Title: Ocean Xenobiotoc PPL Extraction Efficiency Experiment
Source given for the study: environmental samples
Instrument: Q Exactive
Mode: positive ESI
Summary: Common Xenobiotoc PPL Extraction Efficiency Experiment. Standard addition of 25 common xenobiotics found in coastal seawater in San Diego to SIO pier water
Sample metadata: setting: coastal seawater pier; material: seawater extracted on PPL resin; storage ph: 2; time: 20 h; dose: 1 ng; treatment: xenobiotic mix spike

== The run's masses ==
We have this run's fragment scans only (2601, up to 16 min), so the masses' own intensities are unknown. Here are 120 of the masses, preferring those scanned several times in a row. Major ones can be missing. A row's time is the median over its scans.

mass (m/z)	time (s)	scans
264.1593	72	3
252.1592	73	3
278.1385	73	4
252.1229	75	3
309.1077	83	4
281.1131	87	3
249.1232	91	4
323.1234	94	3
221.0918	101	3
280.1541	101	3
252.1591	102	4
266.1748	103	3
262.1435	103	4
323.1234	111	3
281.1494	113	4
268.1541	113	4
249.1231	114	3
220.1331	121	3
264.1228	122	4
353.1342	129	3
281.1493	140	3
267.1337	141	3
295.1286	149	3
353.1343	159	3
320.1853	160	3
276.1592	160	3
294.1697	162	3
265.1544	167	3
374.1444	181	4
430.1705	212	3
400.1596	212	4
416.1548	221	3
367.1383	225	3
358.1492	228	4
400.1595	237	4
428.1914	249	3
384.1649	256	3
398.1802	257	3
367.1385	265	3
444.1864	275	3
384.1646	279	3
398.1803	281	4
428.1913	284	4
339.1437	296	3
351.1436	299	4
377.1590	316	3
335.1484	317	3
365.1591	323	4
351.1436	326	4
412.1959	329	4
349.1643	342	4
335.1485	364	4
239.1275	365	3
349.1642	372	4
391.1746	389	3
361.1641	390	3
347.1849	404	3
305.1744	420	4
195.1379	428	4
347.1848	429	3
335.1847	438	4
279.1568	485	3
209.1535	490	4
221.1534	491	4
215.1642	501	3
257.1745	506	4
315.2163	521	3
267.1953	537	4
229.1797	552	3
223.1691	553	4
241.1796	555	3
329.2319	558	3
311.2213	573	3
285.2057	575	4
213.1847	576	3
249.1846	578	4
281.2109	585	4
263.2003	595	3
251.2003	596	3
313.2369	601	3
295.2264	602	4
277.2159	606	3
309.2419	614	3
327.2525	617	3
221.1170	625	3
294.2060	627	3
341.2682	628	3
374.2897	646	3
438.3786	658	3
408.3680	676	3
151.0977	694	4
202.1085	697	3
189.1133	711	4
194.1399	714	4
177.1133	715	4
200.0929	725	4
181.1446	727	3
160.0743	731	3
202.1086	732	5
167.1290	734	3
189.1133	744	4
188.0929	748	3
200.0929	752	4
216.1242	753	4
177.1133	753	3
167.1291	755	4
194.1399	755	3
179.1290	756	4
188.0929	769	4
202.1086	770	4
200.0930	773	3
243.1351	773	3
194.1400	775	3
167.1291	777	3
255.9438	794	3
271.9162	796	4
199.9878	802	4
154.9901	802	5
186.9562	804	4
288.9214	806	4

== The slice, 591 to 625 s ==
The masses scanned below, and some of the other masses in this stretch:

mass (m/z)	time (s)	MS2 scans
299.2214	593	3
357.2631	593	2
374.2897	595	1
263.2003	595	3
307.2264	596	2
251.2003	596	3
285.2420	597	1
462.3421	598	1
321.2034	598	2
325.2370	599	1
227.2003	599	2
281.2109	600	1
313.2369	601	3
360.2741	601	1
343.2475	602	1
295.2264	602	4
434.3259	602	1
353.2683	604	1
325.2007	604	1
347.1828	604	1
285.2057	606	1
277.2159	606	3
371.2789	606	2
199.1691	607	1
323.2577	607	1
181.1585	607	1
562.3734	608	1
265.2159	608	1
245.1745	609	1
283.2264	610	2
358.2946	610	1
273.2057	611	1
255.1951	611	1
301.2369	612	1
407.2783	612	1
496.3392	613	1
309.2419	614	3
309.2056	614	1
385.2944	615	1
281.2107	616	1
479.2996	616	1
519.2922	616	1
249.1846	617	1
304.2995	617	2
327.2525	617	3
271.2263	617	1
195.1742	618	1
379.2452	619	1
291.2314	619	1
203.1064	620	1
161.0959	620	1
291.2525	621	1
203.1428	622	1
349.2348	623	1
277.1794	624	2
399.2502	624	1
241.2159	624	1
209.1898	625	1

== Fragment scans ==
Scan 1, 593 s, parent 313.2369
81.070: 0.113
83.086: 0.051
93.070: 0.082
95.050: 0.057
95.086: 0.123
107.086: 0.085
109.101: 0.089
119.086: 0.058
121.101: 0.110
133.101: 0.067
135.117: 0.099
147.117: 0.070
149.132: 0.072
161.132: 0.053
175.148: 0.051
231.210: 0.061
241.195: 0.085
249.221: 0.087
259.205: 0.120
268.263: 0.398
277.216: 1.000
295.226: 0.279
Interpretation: Ion C18H33O4+, likely [M+H]+ of C18H32O4; structure open.

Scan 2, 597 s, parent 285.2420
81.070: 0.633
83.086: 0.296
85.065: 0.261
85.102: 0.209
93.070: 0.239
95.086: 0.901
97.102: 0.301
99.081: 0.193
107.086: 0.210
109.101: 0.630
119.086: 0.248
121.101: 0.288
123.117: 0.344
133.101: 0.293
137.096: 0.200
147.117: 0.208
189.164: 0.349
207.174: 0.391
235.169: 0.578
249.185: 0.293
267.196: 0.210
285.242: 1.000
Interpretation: Tentative composition C17H33O3+. (p = 0.88).
Peaks:
285.242: C17H33O3+ precursor
207.174: C14H23O+
189.164: C14H21+
147.117: C11H15+
137.096: C9H13O+
123.117: C9H15+
119.086: C9H11+
109.101: C8H13+
107.086: C8H11+
99.081: C6H11O+
97.102: C7H13+
95.086: C7H11+
93.070: C7H9+
85.102: C6H13+
85.065: C5H9O+
83.086: C6H11+
81.070: C6H9+

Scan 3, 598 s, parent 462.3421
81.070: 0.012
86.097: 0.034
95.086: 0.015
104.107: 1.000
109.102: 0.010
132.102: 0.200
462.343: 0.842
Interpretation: The ion is C24H48NO7+. (p = 0.90).
Peaks:
462.343: C24H48NO7+ precursor
132.102: C6H14NO2+
104.107: C5H14NO+

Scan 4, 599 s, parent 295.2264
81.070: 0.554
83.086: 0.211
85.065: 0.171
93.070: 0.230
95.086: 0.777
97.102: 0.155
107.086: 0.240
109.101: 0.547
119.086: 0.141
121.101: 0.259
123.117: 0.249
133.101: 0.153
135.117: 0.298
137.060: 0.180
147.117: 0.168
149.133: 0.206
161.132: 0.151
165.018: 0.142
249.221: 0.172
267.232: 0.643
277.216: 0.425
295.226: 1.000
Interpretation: Comes out with scan 1, and together they fit one molecule, C18H32O4, as [M+H]+ there and [M+H-H2O]+ here. So this ion is probably C18H31O3+.
Peaks:
295.226: C18H31O3+ precursor
267.232: C17H31O2+ (CO lost)
249.221: C17H29O+ (CH2O2 lost)
161.132: C12H17+
149.133: C11H17+
147.117: C11H15+
137.060: C8H9O2+
135.117: C10H15+
123.117: C9H15+
119.086: C9H11+
109.101: C8H13+
107.086: C8H11+
97.102: C7H13+
95.086: C7H11+
93.070: C7H9+
85.065: C5H9O+
83.086: C6H11+
81.070: C6H9+

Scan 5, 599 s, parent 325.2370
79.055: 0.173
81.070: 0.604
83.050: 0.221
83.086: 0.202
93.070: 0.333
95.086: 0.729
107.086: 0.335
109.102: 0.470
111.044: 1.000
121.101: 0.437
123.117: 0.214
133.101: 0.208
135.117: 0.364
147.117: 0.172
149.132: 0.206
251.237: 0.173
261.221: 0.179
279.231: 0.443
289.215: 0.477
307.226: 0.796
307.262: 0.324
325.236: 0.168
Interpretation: The ion is C19H33O4+. (p = 1.00).
Peaks:
325.236: C19H33O4+ precursor
261.221: C18H29O+ (CH2O2 + H2O lost)
251.237: C17H31O+ (C2H2O3 lost)
149.132: C11H17+
147.117: C11H15+
135.117: C10H15+
123.117: C9H15+
111.044: C6H7O2+
109.102: C8H13+
107.086: C8H11+
95.086: C7H11+
93.070: C7H9+
83.086: C6H11+
83.050: C5H7O+
81.070: C6H9+
79.055: C6H7+

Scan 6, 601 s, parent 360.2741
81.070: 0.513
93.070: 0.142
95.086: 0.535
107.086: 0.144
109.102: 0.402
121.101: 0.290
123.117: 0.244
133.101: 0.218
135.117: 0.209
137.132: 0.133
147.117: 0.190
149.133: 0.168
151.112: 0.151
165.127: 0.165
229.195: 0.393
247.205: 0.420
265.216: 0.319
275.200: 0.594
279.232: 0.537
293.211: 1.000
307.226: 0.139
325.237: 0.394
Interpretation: Ion C19H38NO5+, likely [M+NH4]+ of C19H34O5; structure open. (p = 0.99).
Peaks:
325.237: C19H33O4+ (H2O + NH3 lost)
293.211: C18H29O3+
279.232: C18H31O2+
275.200: C18H27O2+
265.216: C17H29O2+
247.205: C17H27O+
229.195: C17H25+
165.127: C11H17O+
151.112: C10H15O+
149.133: C11H17+
147.117: C11H15+
137.132: C10H17+
135.117: C10H15+
123.117: C9H15+
109.102: C8H13+
107.086: C8H11+
95.086: C7H11+
93.070: C7H9+
81.070: C6H9+

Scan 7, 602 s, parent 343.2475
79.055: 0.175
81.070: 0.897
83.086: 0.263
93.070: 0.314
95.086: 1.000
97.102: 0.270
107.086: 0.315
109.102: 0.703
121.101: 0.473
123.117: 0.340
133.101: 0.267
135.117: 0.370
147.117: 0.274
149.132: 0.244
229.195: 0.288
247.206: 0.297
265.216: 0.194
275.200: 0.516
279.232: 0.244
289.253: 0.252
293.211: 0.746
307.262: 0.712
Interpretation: Comes out with scan 6, and together they fit one molecule, C19H34O5, as [M+NH4]+ there and [M+H]+ here. That would make the ion C19H35O5+.
Peaks:
293.211: C18H29O3+
279.232: C18H31O2+ (CH2O2 + H2O lost)
275.200: C18H27O2+
265.216: C17H29O2+ (C2H6O3 lost)
247.206: C17H27O+
229.195: C17H25+
149.132: C11H17+
147.117: C11H15+
135.117: C10H15+
123.117: C9H15+
109.102: C8H13+
107.086: C8H11+
97.102: C7H13+
95.086: C7H11+
93.070: C7H9+
83.086: C6H11+
81.070: C6H9+
79.055: C6H7+

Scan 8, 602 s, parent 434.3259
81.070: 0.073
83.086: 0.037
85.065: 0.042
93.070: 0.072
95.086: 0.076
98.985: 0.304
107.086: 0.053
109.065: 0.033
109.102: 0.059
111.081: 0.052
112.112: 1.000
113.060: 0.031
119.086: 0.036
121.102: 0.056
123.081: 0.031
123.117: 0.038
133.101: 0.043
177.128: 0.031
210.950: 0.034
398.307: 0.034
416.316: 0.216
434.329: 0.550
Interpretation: Ion C26H44NO4+, likely [M+H]+ of C26H43NO4; structure open. A better scan would help confirm this. (p = 0.74).
Peaks:
434.329: C26H44NO4+ precursor
416.316: C26H42NO3+ (H2O lost)
112.112: C7H14N+
111.081: C7H11O+
109.102: C8H13+
107.086: C8H11+
95.086: C7H11+
93.070: C7H9+
85.065: C5H9O+
81.070: C6H9+

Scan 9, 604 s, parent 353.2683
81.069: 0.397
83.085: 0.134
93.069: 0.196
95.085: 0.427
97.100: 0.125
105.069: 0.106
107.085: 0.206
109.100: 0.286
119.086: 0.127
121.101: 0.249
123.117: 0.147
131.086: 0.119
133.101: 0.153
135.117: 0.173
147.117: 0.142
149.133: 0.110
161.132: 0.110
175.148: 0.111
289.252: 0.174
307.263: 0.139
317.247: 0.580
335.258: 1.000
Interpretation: The ion is C21H37O4+. (p = 1.00).
Peaks:
335.258: C21H35O3+ (H2O lost)
175.148: C13H19+
161.132: C12H17+
149.133: C11H17+
147.117: C11H15+
135.117: C10H15+
131.086: C10H11+
123.117: C9H15+
119.086: C9H11+
83.085: C6H11+
81.069: C6H9+

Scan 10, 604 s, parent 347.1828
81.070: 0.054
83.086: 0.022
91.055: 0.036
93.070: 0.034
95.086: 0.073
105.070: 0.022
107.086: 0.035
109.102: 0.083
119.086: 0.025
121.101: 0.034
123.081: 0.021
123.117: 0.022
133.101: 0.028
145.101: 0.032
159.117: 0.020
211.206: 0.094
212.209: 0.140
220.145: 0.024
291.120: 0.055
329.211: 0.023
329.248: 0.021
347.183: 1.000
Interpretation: Ion C18H28NaO5+, likely [M+Na]+ of C18H28O5; structure open. This ion alone may not settle the call. (p = 0.79).
Peaks:
347.183: C18H28NaO5+ precursor
291.120: C14H20NaO5+ (C4H8 lost)
220.145: C14H20O2+•
211.206: C14H27O+
159.117: C12H15+
145.101: C11H13+
123.117: C9H15+
123.081: C8H11O+
119.086: C9H11+
109.102: C8H13+
107.086: C8H11+
105.070: C8H9+
95.086: C7H11+
93.070: C7H9+
91.055: C7H7+
83.086: C6H11+
81.070: C6H9+

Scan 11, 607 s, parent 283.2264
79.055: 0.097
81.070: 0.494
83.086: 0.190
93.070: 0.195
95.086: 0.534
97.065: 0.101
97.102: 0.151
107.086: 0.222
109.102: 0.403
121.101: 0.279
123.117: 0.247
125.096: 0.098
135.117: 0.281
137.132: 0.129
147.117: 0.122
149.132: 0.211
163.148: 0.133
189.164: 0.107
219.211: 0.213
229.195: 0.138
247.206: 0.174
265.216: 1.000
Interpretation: The ion is C17H31O3+. (p = 0.99).
Peaks:
265.216: C17H29O2+ (H2O lost)
247.206: C17H27O+ (2 H2O lost)
229.195: C17H25+ (3 H2O lost)
219.211: C16H27+ (CH2O2 + H2O lost)
189.164: C14H21+
163.148: C12H19+
149.132: C11H17+
147.117: C11H15+
137.132: C10H17+
135.117: C10H15+
125.096: C8H13O+
123.117: C9H15+
109.102: C8H13+
107.086: C8H11+
97.102: C7H13+
97.065: C6H9O+
95.086: C7H11+
93.070: C7H9+
83.086: C6H11+
81.070: C6H9+
79.055: C6H7+

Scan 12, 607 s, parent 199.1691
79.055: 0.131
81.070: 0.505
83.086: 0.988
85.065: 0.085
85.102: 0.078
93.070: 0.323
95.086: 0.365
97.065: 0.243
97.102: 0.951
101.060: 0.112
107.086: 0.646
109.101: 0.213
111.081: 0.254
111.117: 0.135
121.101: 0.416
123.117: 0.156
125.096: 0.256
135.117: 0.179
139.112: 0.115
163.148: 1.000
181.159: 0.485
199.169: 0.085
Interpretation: [M+H]+ of C12H22O2; best candidate, uncertain: 5-Dodecanolide, CCCCCCCC1CCCC(=O)O1. (p = 0.69). Likely class: Lactones.
Ranked candidates for C12H22O2 [M+H]+:
5-Dodecanolide, CCCCCCCC1CCCC(=O)O1: 69%
gamma-Dodecalactone, CCCCCCCCC1CCC(=O)O1: 5%
7-Hexyloxepan-2-one, CCCCCCC1CCCCC(=O)O1: 5%
none of these: 21%
Peaks:
199.169: C12H23O2+ precursor
181.159: C12H21O+ (H2O lost)
163.148: C12H19+ (2 H2O lost)
139.112: C9H15O+ (C3H8O lost)
135.117: C10H15+
125.096: C8H13O+ (C4H10O lost)
123.117: C9H15+ (C3H8O2 lost)
111.117: C8H15+ (C4H8O2 lost)
111.081: C7H11O+ (C5H12O lost)
109.101: C8H13+ (C4H10O2 lost)
107.086: C8H11+
101.060: C5H9O2+ (C7H14 lost)
97.102: C7H13+
97.065: C6H9O+
95.086: C7H11+
93.070: C7H9+
85.102: C6H13+
85.065: C5H9O+
83.086: C6H11+
81.070: C6H9+
79.055: C6H7+

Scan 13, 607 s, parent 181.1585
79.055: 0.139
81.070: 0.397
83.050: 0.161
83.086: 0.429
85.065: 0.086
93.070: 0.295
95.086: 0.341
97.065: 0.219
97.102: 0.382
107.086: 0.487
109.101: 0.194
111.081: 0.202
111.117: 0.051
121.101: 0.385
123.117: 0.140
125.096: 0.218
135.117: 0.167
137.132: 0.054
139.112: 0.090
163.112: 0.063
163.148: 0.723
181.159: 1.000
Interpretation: Comes out with scan 12, and together they fit one molecule, C12H22O2, as [M+H]+ there and [M+H-H2O]+ here. That would make the ion C12H21O+.
Peaks:
181.159: C12H21O+ precursor
163.148: C12H19+ (H2O lost)
139.112: C9H15O+ (C3H6 lost)
137.132: C10H17+ (C2H4O lost)
135.117: C10H15+ (C2H6O lost)
125.096: C8H13O+ (C4H8 lost)
123.117: C9H15+ (C3H6O lost)
111.117: C8H15+ (C4H6O lost)
111.081: C7H11O+ (C5H10 lost)
109.101: C8H13+ (C4H8O lost)
107.086: C8H11+ (C4H10O lost)
97.102: C7H13+ (C5H8O lost)
97.065: C6H9O+ (C6H12 lost)
95.086: C7H11+ (C5H10O lost)
93.070: C7H9+ (C5H12O lost)
85.065: C5H9O+ (C7H12 lost)
83.086: C6H11+ (C6H10O lost)
83.050: C5H7O+ (C7H14 lost)
81.070: C6H9+
79.055: C6H7+

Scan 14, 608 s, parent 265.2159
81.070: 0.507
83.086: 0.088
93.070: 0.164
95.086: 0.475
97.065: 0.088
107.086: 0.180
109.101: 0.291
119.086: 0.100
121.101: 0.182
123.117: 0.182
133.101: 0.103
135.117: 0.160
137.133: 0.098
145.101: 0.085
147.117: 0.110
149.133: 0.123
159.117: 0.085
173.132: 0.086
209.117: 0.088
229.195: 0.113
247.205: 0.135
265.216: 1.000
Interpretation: The ion is C17H29O2+. (p = 1.00). Likely class: Fatty Acyls.
Peaks:
265.216: C17H29O2+ precursor
247.205: C17H27O+ (H2O lost)
229.195: C17H25+ (2 H2O lost)
149.133: C11H17+
147.117: C11H15+
145.101: C11H13+
137.133: C10H17+
135.117: C10H15+
123.117: C9H15+
119.086: C9H11+
109.101: C8H13+
107.086: C8H11+
97.065: C6H9O+
95.086: C7H11+
93.070: C7H9+
83.086: C6H11+
81.070: C6H9+

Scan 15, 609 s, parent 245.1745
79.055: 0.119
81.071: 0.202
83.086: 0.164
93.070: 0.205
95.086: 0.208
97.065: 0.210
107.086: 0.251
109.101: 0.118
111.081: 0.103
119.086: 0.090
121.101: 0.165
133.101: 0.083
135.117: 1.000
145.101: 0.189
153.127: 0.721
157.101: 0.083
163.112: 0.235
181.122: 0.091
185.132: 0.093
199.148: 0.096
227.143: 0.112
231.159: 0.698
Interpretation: Ion C13H25O4+, likely [M+H]+ of C13H24O4; structure open. (p = 0.97). Likely class: Fatty Acyls.
Ranked candidates for C13H24O4 [M+H]+:
Dimethyl undecanedioate, COC(=O)CCCCCCCCCC(=O)OC: 14%
12-methoxy-12-oxododecanoic acid, COC(=O)CCCCCCCCCCC(=O)O: 4%
none of these: 82%
Peaks:
231.159: C12H23O4+ (CH2 lost)
181.122: C11H17O2+
163.112: C11H15O+
157.101: C12H13+
153.127: C10H17O+ (C3H8O3 lost)
145.101: C11H13+
135.117: C10H15+
119.086: C9H11+
111.081: C7H11O+
109.101: C8H13+
107.086: C8H11+
97.065: C6H9O+
95.086: C7H11+
93.070: C7H9+
83.086: C6H11+
81.071: C6H9+
79.055: C6H7+

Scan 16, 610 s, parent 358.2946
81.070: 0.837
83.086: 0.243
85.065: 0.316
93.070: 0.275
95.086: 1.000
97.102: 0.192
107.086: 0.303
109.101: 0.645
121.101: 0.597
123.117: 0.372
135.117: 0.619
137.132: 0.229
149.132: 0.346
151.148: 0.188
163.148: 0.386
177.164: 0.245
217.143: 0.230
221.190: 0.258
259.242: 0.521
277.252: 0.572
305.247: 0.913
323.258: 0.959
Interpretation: Ion C20H40NO4+, likely [M+NH4]+ of C20H36O4; structure open. (p = 0.97).
Peaks:
259.242: C19H31+
177.164: C13H21+
163.148: C12H19+
151.148: C11H19+
149.132: C11H17+
137.132: C10H17+
135.117: C10H15+
123.117: C9H15+
109.101: C8H13+
107.086: C8H11+
97.102: C7H13+
95.086: C7H11+
93.070: C7H9+
85.065: C5H9O+
83.086: C6H11+
81.070: C6H9+

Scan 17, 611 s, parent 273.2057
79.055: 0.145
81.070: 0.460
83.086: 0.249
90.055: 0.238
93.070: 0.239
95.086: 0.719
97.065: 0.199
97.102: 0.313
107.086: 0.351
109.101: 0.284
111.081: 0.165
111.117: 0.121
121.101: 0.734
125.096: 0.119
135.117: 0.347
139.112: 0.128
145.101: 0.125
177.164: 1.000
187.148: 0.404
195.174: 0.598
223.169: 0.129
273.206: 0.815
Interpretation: Ion C15H29O4+, likely [M+H]+ of C15H28O4; structure open. (p = 0.95). Likely class: Fatty Acyls.
Ranked candidates for C15H28O4 [M+H]+:
14-methoxy-14-oxotetradecanoic acid, COC(=O)CCCCCCCCCCCCC(=O)O: 43%
Pentadecanedioic acid, O=C(O)CCCCCCCCCCCCCC(=O)O: 6%
none of these: 51%
Peaks:
273.206: C15H29O4+ precursor
223.169: C14H23O2+
195.174: C13H23O+ (C2H6O3 lost)
187.148: C14H19+
177.164: C13H21+
145.101: C11H13+
139.112: C9H15O+
135.117: C10H15+
125.096: C8H13O+
111.117: C8H15+
111.081: C7H11O+
109.101: C8H13+
107.086: C8H11+
97.102: C7H13+
97.065: C6H9O+
95.086: C7H11+
93.070: C7H9+
83.086: C6H11+
81.070: C6H9+
79.055: C6H7+

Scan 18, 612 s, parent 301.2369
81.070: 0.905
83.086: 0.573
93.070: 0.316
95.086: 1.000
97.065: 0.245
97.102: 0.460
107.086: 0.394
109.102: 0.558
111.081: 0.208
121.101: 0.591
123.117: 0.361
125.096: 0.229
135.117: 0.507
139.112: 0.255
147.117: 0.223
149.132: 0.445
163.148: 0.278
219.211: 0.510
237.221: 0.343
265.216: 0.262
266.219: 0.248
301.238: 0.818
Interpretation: Ion C17H33O4+, likely [M+H]+ of C17H32O4; structure open. (p = 0.97). Likely class: Fatty Acyls.
Ranked candidates for C17H32O4 [M+H]+:
Heptadecanedioic acid, O=C(O)CCCCCCCCCCCCCCCC(=O)O: 46%
none of these: 54%
Peaks:
301.238: C17H33O4+ precursor
265.216: C17H29O2+ (2 H2O lost)
237.221: C16H29O+ (CH2O2 + H2O lost)
219.211: C16H27+
163.148: C12H19+
149.132: C11H17+
147.117: C11H15+
139.112: C9H15O+
135.117: C10H15+
125.096: C8H13O+
123.117: C9H15+
111.081: C7H11O+
109.102: C8H13+
107.086: C8H11+
97.102: C7H13+
97.065: C6H9O+
95.086: C7H11+
93.070: C7H9+
83.086: C6H11+
81.070: C6H9+

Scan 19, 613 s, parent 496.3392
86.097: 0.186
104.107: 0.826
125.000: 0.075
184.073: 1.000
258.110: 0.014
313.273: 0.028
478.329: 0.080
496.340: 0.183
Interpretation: lysophosphatidylcholine; LPC 16:0; C24H50NO7P; [M+H]+.
Peaks:
496.340: C24H51NO7P+ precursor
184.073: C5H15NO4P+
125.000: C2H6O4P+
104.107: C5H14NO+
86.097: C5H12N+

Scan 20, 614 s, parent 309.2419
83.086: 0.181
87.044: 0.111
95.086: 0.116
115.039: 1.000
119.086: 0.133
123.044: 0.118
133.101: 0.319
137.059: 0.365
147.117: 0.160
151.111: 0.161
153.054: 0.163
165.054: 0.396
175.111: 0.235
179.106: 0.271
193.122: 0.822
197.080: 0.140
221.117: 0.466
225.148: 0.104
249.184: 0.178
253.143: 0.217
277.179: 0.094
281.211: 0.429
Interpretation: The ion is C19H33O3+. (p = 0.97).
Peaks:
193.122: C12H17O2+
179.106: C11H15O2+
153.054: C8H9O3+
151.111: C10H15O+
147.117: C11H15+
137.059: C8H9O2+
123.044: C7H7O2+
119.086: C9H11+
115.039: C5H7O3+
95.086: C7H11+
87.044: C4H7O2+
83.086: C6H11+

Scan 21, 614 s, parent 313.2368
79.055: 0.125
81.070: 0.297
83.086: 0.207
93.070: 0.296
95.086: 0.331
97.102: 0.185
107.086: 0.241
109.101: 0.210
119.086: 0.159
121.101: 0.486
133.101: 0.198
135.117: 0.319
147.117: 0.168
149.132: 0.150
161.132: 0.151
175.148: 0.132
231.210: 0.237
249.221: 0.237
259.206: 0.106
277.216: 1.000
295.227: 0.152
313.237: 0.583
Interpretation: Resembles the [M+H-H2O]+ spectrum of FA 18:2;O3 (m/z 311.2217); the precursor differs by +H2. That gives C18H33O4+. Reads as two more hydrogens (a reduced form). The scaffold is a hypothesis.
Peaks:
313.237: C18H33O4+ precursor
295.227: C18H31O3+ (H2O lost)
277.216: C18H29O2+ (2 H2O lost)
259.206: C18H27O+ (3 H2O lost)
231.210: C17H27+
161.132: C12H17+
149.132: C11H17+
147.117: C11H15+
135.117: C10H15+
119.086: C9H11+
109.101: C8H13+
107.086: C8H11+
97.102: C7H13+
95.086: C7H11+
93.070: C7H9+
83.086: C6H11+
81.070: C6H9+
79.055: C6H7+

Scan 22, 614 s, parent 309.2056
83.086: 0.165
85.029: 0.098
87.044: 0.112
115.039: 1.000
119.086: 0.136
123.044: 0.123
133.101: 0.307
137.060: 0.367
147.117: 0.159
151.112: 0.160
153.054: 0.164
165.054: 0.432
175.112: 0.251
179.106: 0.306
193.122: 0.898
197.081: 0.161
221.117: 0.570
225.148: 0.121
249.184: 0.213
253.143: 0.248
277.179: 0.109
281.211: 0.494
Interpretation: The ion is C18H29O4+. (p = 1.00).
Peaks:
225.148: C13H21O3+ (C5H8O lost)
221.117: C13H17O3+ (C5H12O lost)
197.081: C10H13O4+
193.122: C12H17O2+
179.106: C11H15O2+
175.112: C12H15O+
165.054: C9H9O3+
153.054: C8H9O3+
151.112: C10H15O+
147.117: C11H15+
137.060: C8H9O2+
123.044: C7H7O2+
119.086: C9H11+
115.039: C5H7O3+
87.044: C4H7O2+
85.029: C4H5O2+
83.086: C6H11+

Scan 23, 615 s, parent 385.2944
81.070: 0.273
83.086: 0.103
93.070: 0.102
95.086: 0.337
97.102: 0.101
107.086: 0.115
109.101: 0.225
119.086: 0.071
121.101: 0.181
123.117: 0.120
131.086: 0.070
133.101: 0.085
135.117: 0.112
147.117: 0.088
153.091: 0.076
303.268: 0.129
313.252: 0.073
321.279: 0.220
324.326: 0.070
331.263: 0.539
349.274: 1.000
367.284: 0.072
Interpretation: The ion is C22H41O5+. (p = 1.00).
Peaks:
367.284: C22H39O4+ (H2O lost)
349.274: C22H37O3+ (2 H2O lost)
321.279: C21H37O2+ (CH2O2 + H2O lost)
303.268: C21H35O+
153.091: C9H13O2+
147.117: C11H15+
135.117: C10H15+
131.086: C10H11+
123.117: C9H15+
119.086: C9H11+
109.101: C8H13+
107.086: C8H11+
97.102: C7H13+
95.086: C7H11+
93.070: C7H9+
83.086: C6H11+
81.070: C6H9+

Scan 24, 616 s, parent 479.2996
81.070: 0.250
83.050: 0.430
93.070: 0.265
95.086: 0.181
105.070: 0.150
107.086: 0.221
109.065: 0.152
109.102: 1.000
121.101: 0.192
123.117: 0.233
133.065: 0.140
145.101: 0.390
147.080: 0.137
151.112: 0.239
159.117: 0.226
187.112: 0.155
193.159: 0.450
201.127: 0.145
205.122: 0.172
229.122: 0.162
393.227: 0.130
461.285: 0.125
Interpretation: The ion is C27H43O7+. (p = 1.00).
Peaks:
229.122: C15H17O2+
205.122: C13H17O2+
201.127: C14H17O+
193.159: C13H21O+
187.112: C13H15O+
159.117: C12H15+
151.112: C10H15O+
147.080: C10H11O+
145.101: C11H13+
133.065: C9H9O+
123.117: C9H15+
109.102: C8H13+
109.065: C7H9O+
107.086: C8H11+
105.070: C8H9+
95.086: C7H11+
93.070: C7H9+
83.050: C5H7O+
81.070: C6H9+

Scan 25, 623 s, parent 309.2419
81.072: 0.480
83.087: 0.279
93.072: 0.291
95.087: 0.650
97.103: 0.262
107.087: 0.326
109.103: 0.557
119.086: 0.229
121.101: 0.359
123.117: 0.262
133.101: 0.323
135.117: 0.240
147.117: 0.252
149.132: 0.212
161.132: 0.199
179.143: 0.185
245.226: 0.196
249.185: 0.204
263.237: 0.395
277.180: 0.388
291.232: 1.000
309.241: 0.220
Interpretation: The ion is C19H33O3+. (p = 0.99).
Peaks:
309.241: C19H33O3+ precursor
291.232: C19H31O2+ (H2O lost)
263.237: C18H31O+ (CH2O2 lost)
249.185: C16H25O2+ (C3H8O lost)
245.226: C18H29+ (CH2O2 + H2O lost)
179.143: C12H19O+
161.132: C12H17+
149.132: C11H17+
147.117: C11H15+
135.117: C10H15+
123.117: C9H15+
119.086: C9H11+

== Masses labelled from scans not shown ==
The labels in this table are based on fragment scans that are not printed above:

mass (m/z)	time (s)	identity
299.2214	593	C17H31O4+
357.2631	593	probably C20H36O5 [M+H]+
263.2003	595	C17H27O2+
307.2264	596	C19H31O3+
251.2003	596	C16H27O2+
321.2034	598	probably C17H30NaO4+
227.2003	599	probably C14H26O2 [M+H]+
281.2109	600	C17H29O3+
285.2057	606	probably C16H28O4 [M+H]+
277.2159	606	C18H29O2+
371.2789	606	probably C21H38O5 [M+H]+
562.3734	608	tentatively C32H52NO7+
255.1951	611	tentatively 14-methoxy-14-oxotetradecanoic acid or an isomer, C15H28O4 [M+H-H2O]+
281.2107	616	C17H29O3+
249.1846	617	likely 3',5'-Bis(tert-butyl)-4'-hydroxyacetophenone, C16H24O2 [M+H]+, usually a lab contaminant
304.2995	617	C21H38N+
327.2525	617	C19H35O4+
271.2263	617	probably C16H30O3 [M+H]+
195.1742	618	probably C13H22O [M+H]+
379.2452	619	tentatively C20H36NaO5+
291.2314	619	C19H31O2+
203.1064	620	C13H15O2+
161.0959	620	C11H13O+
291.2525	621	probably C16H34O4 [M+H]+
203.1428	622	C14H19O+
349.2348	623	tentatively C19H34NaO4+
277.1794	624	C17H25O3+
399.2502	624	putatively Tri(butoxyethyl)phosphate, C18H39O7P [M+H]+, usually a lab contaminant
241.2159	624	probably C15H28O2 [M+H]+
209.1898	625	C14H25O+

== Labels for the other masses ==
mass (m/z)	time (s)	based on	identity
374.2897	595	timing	probably [M+NH4]+ of the molecule that gives 357.2631 (C20H36O5)
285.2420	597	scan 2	tentatively C17H33O3+
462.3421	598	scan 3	C24H48NO7+
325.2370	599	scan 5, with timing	probably [M+H-H2O]+ of the molecule that gives 343.2475 (C19H34O5)
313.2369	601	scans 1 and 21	probably C18H32O4 [M+H]+
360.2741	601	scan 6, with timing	probably [M+NH4]+ of the molecule that gives 343.2475 (C19H34O5)
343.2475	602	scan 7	probably C19H34O5 [M+H]+
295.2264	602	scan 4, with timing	probably [M+H-H2O]+ of the molecule that gives 313.2369 (C18H32O4)
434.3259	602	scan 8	probably C26H43NO4 [M+H]+
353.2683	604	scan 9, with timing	probably [M+H-H2O]+ of the molecule that gives 371.2789 (C21H38O5)
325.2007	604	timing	probably [M+H]+ of the molecule that gives 347.1828 (C18H28O5)
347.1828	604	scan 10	probably C18H28O5 [M+Na]+
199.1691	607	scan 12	tentatively 5-Dodecanolide, C12H22O2 [M+H]+
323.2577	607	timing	probably [M+H-H2O]+ of the molecule that gives 358.2946 (C20H36O4)
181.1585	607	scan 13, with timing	probably [M+H-H2O]+ of the molecule that gives 199.1691 (tentatively 5-Dodecanolide)
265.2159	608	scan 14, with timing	probably [M+H-2H2O]+ of the molecule that gives 301.2369 (C17H32O4)
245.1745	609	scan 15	probably C13H24O4 [M+H]+
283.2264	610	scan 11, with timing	probably [M+H-H2O]+ of the molecule that gives 301.2369 (C17H32O4)
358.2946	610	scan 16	probably C20H36O4 [M+NH4]+
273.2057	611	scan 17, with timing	probably [M+H]+ of the molecule that gives 255.1951 (tentatively 14-methoxy-14-oxotetradecanoic acid or an isomer)
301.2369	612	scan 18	probably C17H32O4 [M+H]+
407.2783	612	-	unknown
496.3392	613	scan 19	LPC 16:0, C24H50NO7P [M+H]+
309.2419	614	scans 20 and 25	C19H33O3+
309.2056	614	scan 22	C18H29O4+
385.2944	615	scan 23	C22H41O5+
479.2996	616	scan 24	C27H43O7+
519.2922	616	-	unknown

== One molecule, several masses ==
- At 593 s, 2 masses probably come from one molecule, C20H36O5: 357.2631 [M+H]+ and 374.2897 [M+NH4]+.
- At 601 s, 2 masses probably come from one molecule, C18H32O4: 313.2369 [M+H]+ and 295.2264 [M+H-H2O]+.
- At 602 s, 3 masses probably come from one molecule, C19H34O5: 343.2475 [M+H]+, 360.2741 [M+NH4]+ and 325.2370 [M+H-H2O]+.
- At 604 s, 2 masses probably come from one molecule, C18H28O5: 347.1828 [M+Na]+ and 325.2007 [M+H]+.
- At 606 s, 2 masses probably come from one molecule, C21H38O5: 371.2789 [M+H]+ and 353.2683 [M+H-H2O]+.
- At 607 s, 2 masses probably come from one molecule, tentatively 5-Dodecanolide (C12H22O2): 199.1691 [M+H]+ and 181.1585 [M+H-H2O]+.
- At 610 s, 2 masses probably come from one molecule, C20H36O4: 358.2946 [M+NH4]+ and 323.2577 [M+H-H2O]+.
- At 611 s, 2 masses probably come from one molecule, tentatively 14-methoxy-14-oxotetradecanoic acid or an isomer (C15H28O4): 255.1951 [M+H-H2O]+ and 273.2057 [M+H]+.
- At 612 s, 3 masses probably come from one molecule, C17H32O4: 301.2369 [M+H]+, 283.2264 [M+H-H2O]+ and 265.2159 [M+H-2H2O]+.